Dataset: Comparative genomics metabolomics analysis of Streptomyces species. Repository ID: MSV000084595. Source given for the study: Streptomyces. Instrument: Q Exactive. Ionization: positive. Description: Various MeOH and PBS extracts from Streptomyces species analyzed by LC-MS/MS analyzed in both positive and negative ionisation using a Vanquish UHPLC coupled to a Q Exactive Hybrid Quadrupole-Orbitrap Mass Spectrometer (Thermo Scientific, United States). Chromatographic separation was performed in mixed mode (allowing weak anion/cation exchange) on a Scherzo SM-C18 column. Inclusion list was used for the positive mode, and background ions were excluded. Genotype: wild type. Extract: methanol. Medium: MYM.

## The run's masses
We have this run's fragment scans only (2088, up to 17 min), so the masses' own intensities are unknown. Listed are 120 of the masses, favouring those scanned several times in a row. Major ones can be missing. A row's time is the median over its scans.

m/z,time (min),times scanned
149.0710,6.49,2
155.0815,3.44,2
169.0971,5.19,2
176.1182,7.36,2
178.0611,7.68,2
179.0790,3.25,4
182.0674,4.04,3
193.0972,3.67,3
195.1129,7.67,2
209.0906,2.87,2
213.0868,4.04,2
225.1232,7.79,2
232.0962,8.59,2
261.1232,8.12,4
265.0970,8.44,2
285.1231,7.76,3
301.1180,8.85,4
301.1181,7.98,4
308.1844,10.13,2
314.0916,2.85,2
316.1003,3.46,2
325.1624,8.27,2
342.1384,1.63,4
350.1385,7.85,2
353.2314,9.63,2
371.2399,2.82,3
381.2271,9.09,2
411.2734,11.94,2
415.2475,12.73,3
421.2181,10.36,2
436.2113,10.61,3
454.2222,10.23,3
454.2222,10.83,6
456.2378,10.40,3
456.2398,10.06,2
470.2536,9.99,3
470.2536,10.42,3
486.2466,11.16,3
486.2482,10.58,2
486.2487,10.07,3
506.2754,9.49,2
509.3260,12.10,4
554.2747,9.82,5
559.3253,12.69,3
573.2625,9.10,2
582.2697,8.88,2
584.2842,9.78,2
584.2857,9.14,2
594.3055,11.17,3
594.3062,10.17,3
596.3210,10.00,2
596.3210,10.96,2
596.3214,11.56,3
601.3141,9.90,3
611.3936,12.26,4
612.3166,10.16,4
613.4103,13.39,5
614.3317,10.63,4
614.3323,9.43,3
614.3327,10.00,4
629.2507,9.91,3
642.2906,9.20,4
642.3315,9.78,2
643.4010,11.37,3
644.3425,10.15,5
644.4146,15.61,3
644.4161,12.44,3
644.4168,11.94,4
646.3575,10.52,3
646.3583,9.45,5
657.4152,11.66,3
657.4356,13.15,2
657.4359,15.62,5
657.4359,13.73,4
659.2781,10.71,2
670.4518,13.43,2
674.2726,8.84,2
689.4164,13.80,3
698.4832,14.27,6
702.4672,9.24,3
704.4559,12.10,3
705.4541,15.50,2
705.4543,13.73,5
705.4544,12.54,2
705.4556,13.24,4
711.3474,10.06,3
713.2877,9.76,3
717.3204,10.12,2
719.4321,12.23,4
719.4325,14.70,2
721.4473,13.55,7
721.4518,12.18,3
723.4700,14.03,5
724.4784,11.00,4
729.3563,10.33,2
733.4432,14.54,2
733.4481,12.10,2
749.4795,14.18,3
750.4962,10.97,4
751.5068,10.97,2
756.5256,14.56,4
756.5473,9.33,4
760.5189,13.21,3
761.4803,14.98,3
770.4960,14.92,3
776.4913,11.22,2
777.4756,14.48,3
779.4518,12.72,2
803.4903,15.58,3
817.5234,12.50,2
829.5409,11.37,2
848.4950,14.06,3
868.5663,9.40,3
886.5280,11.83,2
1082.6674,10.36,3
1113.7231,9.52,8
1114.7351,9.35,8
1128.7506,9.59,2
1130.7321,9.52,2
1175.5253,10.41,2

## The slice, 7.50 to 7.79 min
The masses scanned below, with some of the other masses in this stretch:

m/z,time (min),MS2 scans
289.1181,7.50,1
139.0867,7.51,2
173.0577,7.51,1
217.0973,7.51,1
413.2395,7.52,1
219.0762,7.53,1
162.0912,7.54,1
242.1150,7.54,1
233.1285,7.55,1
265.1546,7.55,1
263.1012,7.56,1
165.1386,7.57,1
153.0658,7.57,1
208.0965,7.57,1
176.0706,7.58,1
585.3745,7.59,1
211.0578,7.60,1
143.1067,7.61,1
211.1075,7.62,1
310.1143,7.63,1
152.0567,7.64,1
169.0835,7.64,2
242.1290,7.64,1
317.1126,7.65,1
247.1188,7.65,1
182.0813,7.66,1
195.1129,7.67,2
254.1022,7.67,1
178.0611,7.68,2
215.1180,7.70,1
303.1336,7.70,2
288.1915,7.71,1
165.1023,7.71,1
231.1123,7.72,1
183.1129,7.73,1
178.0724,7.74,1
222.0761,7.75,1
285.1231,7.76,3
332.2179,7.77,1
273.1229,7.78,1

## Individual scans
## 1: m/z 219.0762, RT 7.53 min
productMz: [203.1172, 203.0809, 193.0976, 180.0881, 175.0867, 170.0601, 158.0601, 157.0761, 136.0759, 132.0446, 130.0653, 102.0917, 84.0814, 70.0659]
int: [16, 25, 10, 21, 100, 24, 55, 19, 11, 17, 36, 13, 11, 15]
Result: Precursor loses CO2 to 175.0867. Ion formula probably C11H11N2O3+. This spectrum alone may not be enough to confirm it.

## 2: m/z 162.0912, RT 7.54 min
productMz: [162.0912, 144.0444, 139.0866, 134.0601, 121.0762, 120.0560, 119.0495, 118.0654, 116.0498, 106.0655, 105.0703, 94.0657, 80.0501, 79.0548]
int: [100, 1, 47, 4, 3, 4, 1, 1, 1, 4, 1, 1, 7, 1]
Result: Ion formula probably C10H12NO+.

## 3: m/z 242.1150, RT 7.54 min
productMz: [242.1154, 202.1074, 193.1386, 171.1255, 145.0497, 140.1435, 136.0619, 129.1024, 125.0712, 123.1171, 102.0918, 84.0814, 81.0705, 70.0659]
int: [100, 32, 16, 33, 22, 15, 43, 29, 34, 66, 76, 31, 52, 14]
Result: Low-mass fragments fit 136.0619 C5H6N5+, 125.0712 C6H9N2O+, 123.1171 C9H15+, 102.0918 C5H12NO+, 81.0705 C6H9+. No formula scored well. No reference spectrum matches.

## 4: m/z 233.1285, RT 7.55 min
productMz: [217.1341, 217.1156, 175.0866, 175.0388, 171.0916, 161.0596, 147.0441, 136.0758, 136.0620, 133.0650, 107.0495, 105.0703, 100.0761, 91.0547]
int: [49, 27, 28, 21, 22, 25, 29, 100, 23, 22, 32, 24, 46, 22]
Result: Ion formula C13H17N2O2+; adduct and structure open. Another ion of the same compound would help confirm this.

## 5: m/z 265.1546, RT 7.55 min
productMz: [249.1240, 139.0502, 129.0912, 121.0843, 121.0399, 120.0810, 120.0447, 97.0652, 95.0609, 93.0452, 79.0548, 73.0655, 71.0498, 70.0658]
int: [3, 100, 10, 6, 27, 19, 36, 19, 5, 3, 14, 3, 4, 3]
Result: C14H21N2O3+; most likely C14H20N2O3 as [M+H]+. No structure assigned.
Candidates for C14H20N2O3 [M+H]+, with the chance of each: 2-(octanoylamino)pyridine-3-carboxylic acid, CCCCCCCC(=O)Nc1ncccc1C(=O)O 0.14; none of these 0.86

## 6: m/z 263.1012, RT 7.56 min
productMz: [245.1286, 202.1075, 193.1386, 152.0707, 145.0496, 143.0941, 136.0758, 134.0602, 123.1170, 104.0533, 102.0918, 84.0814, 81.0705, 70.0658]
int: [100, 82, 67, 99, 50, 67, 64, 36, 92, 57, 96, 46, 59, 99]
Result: Low-mass fragments fit 152.0707 C8H10NO2+, 136.0758 C8H10NO+, 102.0918 C5H12NO+, 81.0705 C6H9+, 70.0658 C4H8N+. No formula scored well. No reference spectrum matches.

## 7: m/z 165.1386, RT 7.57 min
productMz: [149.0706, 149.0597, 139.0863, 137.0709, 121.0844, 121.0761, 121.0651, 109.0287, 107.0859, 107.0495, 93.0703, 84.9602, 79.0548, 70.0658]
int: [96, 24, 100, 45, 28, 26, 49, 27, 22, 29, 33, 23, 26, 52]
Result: Ion formula probably C10H17N2+. This scan alone may not settle the call. Much of the strong signal is not assigned to this ion.

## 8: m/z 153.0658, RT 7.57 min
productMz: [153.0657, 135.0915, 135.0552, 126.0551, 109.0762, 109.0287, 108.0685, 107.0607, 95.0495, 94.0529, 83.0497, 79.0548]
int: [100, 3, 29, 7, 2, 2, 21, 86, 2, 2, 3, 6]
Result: C7H9N2O2+; most likely C7H8N2O2 as [M+H]+. No structure assigned.

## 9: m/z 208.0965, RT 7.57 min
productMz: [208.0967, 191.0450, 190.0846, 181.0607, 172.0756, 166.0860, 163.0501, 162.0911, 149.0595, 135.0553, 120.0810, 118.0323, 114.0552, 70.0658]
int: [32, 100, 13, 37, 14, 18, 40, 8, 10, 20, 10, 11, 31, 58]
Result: Precursor loses 2 H2O to 172.0756, C2H2O to 166.0860. Ion formula probably C11H14NO3+. Much of the strong signal is not assigned to this ion.

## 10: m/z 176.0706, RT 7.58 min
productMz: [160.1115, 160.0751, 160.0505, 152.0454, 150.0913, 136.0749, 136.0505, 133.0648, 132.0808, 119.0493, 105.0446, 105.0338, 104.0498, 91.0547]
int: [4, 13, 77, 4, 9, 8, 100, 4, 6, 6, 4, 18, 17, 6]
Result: Assigned product ions: 119.0493 C8H7O+, 105.0338 C7H5O+, 104.0498 C7H6N+. Ion formula probably C10H10NO2+.

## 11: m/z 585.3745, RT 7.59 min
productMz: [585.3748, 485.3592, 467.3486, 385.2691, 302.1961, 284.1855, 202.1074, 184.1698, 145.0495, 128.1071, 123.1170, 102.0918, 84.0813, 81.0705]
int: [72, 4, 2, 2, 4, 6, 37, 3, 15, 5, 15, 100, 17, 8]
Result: Ion formula probably C30H53N2O9+.
Candidates for C30H52N2O9 [M+H]+, with the chance of each: CC1(C)CC(OC(=O)CCC(=O)OC2CC(C)(C)N(CCOC(=O)CCC(=O)O)C(C)(C)C2)CC(C)(C)N1CCO (in silico) 0.10; none of these 0.90

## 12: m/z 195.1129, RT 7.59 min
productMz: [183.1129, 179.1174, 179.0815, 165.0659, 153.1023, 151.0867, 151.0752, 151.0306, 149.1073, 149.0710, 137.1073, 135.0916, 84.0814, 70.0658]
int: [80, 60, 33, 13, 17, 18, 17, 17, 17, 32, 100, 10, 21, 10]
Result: Precursor loses C2H2O to 153.1023, CH2O2 to 149.1073, C2H6O to 149.0710, C2H4O2 to 135.0916. C10H15N2O2+; most likely C10H14N2O2 as [M+H]+. No structure assigned.

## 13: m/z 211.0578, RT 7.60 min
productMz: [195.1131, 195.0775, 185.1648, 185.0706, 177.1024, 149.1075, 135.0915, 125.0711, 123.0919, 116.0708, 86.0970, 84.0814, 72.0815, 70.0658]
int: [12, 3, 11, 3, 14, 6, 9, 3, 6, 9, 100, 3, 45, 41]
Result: No formula scored well. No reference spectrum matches.

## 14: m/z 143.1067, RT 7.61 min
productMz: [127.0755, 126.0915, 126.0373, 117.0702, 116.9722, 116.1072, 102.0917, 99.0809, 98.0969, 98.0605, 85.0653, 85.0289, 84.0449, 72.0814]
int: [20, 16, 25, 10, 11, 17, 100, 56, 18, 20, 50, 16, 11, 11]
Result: Fragments: 99.0809 C6H11O+, 85.0653 C5H9O+. C8H15O2+; most likely C8H14O2 as [M+H]+. No structure assigned. Much of the strong signal is not assigned to this ion.

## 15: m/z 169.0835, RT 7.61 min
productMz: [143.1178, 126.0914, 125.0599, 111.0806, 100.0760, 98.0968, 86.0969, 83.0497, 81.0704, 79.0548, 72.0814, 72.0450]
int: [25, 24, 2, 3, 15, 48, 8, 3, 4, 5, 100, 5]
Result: Low-mass fragments fit 100.0760 C5H10NO+. No formula scored well. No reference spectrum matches.

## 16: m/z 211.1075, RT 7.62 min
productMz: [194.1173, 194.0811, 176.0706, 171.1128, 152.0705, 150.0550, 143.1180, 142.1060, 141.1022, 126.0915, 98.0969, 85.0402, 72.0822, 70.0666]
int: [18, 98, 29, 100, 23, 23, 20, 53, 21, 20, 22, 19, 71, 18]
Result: Precursor loses NH3 to 194.0811, H2O + NH3 to 176.0706. Ion formula probably C10H15N2O3+.

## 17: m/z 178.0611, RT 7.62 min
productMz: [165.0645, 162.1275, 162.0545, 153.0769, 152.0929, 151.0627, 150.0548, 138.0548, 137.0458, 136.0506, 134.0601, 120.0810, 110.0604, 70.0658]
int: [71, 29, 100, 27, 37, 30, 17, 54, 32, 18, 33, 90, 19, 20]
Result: Precursor loses C2H2O to 136.0506. Low-mass fragments fit 150.0548 C8H8NO2+, 137.0458 C5H5N4O+, 110.0604 C6H8NO+, 70.0658 C4H8N+. No formula scored well. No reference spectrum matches.

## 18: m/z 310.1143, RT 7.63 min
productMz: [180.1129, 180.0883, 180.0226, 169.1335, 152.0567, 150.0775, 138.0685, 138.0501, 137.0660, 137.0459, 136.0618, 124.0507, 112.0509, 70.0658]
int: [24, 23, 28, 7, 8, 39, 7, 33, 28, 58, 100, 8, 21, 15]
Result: Assigned product ions: 180.1129 C9H14N3O+, 150.0775 C6H8N5+, 137.0459 C5H5N4O+, 136.0618 C5H6N5+. Tentatively CC(=O)Nc1ncnc2c1ncn2C1OC(CO)C(O)C1O or a related isomer (C12H15N5O5, [M+H]+).
Candidates for C12H15N5O5 [M+H]+, with the chance of each: CC(=O)Nc1ncnc2c1ncn2C1OC(CO)C(O)C1O 0.35; CC(=O)OCC1OC(n2cnc3c(N)ncnc32)C(O)C1O 0.06; none of these 0.59

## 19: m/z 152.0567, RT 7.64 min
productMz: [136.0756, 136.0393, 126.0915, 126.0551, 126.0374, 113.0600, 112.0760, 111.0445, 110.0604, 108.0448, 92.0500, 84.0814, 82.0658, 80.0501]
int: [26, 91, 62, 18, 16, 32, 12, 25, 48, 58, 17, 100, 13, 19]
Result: Ion formula probably C5H6N5O+. This spectrum alone may not be enough to confirm it. Much of the strong signal is not assigned to this ion.

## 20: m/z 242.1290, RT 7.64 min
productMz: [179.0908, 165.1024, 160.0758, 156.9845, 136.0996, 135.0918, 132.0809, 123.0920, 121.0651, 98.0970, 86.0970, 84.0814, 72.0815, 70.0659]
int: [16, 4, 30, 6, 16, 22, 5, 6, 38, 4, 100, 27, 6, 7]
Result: Ion C14H16N3O+; neutral C14H15N3O, RDBE 9; structure open.

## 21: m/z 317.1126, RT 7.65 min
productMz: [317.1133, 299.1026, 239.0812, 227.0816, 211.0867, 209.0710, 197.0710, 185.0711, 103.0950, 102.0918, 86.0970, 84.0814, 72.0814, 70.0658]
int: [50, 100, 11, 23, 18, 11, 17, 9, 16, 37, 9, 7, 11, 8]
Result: C16H17N2O5+; most likely C16H16N2O5 as [M+H]+. No structure assigned.

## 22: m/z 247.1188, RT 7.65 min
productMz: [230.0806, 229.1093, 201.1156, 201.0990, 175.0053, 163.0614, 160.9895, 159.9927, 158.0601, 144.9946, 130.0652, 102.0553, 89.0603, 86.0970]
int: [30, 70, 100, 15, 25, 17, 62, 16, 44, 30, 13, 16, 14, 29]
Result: Precursor loses H2O to 229.1093. Low-mass fragments fit 163.0614 C7H7N4O+, 130.0652 C9H8N+, 102.0553 C4H8NO2+, 89.0603 C4H9O2+, 86.0970 C5H12N+. No formula scored well. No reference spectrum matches.

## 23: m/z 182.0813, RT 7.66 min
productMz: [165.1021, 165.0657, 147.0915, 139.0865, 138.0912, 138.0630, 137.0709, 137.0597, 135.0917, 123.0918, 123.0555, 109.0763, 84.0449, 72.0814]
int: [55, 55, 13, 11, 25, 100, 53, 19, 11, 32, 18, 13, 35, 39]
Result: Precursor loses CO2 to 138.0912, CH3NO to 137.0597. Ion formula probably C9H12NO3+. Much of the strong signal is not assigned to this ion.

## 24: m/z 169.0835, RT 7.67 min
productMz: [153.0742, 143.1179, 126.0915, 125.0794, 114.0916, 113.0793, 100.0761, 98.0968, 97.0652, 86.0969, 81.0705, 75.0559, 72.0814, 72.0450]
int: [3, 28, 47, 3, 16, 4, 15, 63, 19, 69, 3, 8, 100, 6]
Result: Low-mass fragments fit 100.0761 C5H10NO+, 97.0652 C6H9O+, 75.0559 C2H7N2O+. No formula scored well. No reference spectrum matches.

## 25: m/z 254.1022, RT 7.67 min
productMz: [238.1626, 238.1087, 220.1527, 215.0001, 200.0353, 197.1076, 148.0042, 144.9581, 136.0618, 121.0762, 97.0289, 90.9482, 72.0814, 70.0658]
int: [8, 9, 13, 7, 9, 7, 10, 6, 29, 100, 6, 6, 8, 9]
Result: Ion formula probably C12H16NO5+. Another ion of the same compound would help confirm this. Much of the strong signal is not assigned to this ion.

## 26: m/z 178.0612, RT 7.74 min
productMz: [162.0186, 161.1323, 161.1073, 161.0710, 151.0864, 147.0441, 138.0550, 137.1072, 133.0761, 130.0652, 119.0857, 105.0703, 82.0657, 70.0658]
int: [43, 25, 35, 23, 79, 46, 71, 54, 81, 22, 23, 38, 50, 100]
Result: Low-mass fragments fit 130.0652 C9H8N+, 105.0703 C8H9+, 82.0657 C5H8N+, 70.0658 C4H8N+. No formula scored well. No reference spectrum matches.

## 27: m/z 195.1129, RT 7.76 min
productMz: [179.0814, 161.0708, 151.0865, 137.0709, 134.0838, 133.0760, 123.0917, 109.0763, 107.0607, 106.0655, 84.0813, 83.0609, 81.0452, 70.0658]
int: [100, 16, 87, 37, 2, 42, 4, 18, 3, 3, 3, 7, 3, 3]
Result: Ion formula C10H15N2O2+; adduct and structure open.

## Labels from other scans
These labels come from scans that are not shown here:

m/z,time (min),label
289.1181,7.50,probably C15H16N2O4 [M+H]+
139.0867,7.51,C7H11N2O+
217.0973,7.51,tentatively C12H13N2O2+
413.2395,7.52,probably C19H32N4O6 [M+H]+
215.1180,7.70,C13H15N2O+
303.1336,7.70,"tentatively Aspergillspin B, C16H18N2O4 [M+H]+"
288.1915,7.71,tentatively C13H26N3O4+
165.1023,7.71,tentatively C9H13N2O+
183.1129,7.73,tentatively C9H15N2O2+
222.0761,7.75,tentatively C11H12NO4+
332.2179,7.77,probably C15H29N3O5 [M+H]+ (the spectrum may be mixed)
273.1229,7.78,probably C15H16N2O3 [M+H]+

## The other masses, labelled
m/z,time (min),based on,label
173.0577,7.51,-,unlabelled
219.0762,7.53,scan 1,tentatively C11H11N2O3+
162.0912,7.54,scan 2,tentatively C10H12NO+
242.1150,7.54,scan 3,unlabelled
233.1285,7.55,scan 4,probably C13H17N2O2+
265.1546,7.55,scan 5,probably C14H20N2O3 [M+H]+
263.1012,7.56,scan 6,unlabelled
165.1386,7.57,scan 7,tentatively C10H17N2+ (the spectrum may be mixed)
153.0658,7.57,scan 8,probably C7H8N2O2 [M+H]+
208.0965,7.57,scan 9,tentatively C11H14NO3+ (the spectrum may be mixed)
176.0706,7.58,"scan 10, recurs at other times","tentatively C10H10NO2+ (perhaps background, or a peak's tail)"
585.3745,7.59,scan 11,tentatively C30H53N2O9+
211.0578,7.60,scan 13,unlabelled
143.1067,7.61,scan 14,probably C8H14O2 [M+H]+ (the spectrum may be mixed)
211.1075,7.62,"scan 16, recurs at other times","tentatively C10H15N2O3+ (perhaps background, or a peak's tail)"
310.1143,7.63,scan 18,"tentatively CC(=O)Nc1ncnc2c1ncn2C1OC(CO)C(O)C1O or an isomer, C12H15N5O5 [M+H]+"
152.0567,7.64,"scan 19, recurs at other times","tentatively C5H6N5O+ (the spectrum may be mixed) (perhaps background, or a peak's tail)"
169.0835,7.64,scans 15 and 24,unlabelled
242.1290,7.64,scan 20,C14H16N3O+
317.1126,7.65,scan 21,probably C16H16N2O5 [M+H]+
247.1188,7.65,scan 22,unlabelled
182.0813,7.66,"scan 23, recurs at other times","tentatively C9H12NO3+ (the spectrum may be mixed) (perhaps background, or a peak's tail)"
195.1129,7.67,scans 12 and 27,probably C10H14N2O2 [M+H]+
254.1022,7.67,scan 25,tentatively C12H16NO5+ (the spectrum may be mixed)
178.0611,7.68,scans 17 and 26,unlabelled
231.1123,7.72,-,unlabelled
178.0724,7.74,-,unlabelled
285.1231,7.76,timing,probably [M+H-H2O]+ of the molecule that gives 303.1336 (tentatively Aspergillspin B)

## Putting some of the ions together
- At 7.70 min, 2 masses probably come from one molecule, tentatively Aspergillspin B (C16H18N2O4): 303.1336 [M+H]+ and 285.1231 [M+H-H2O]+.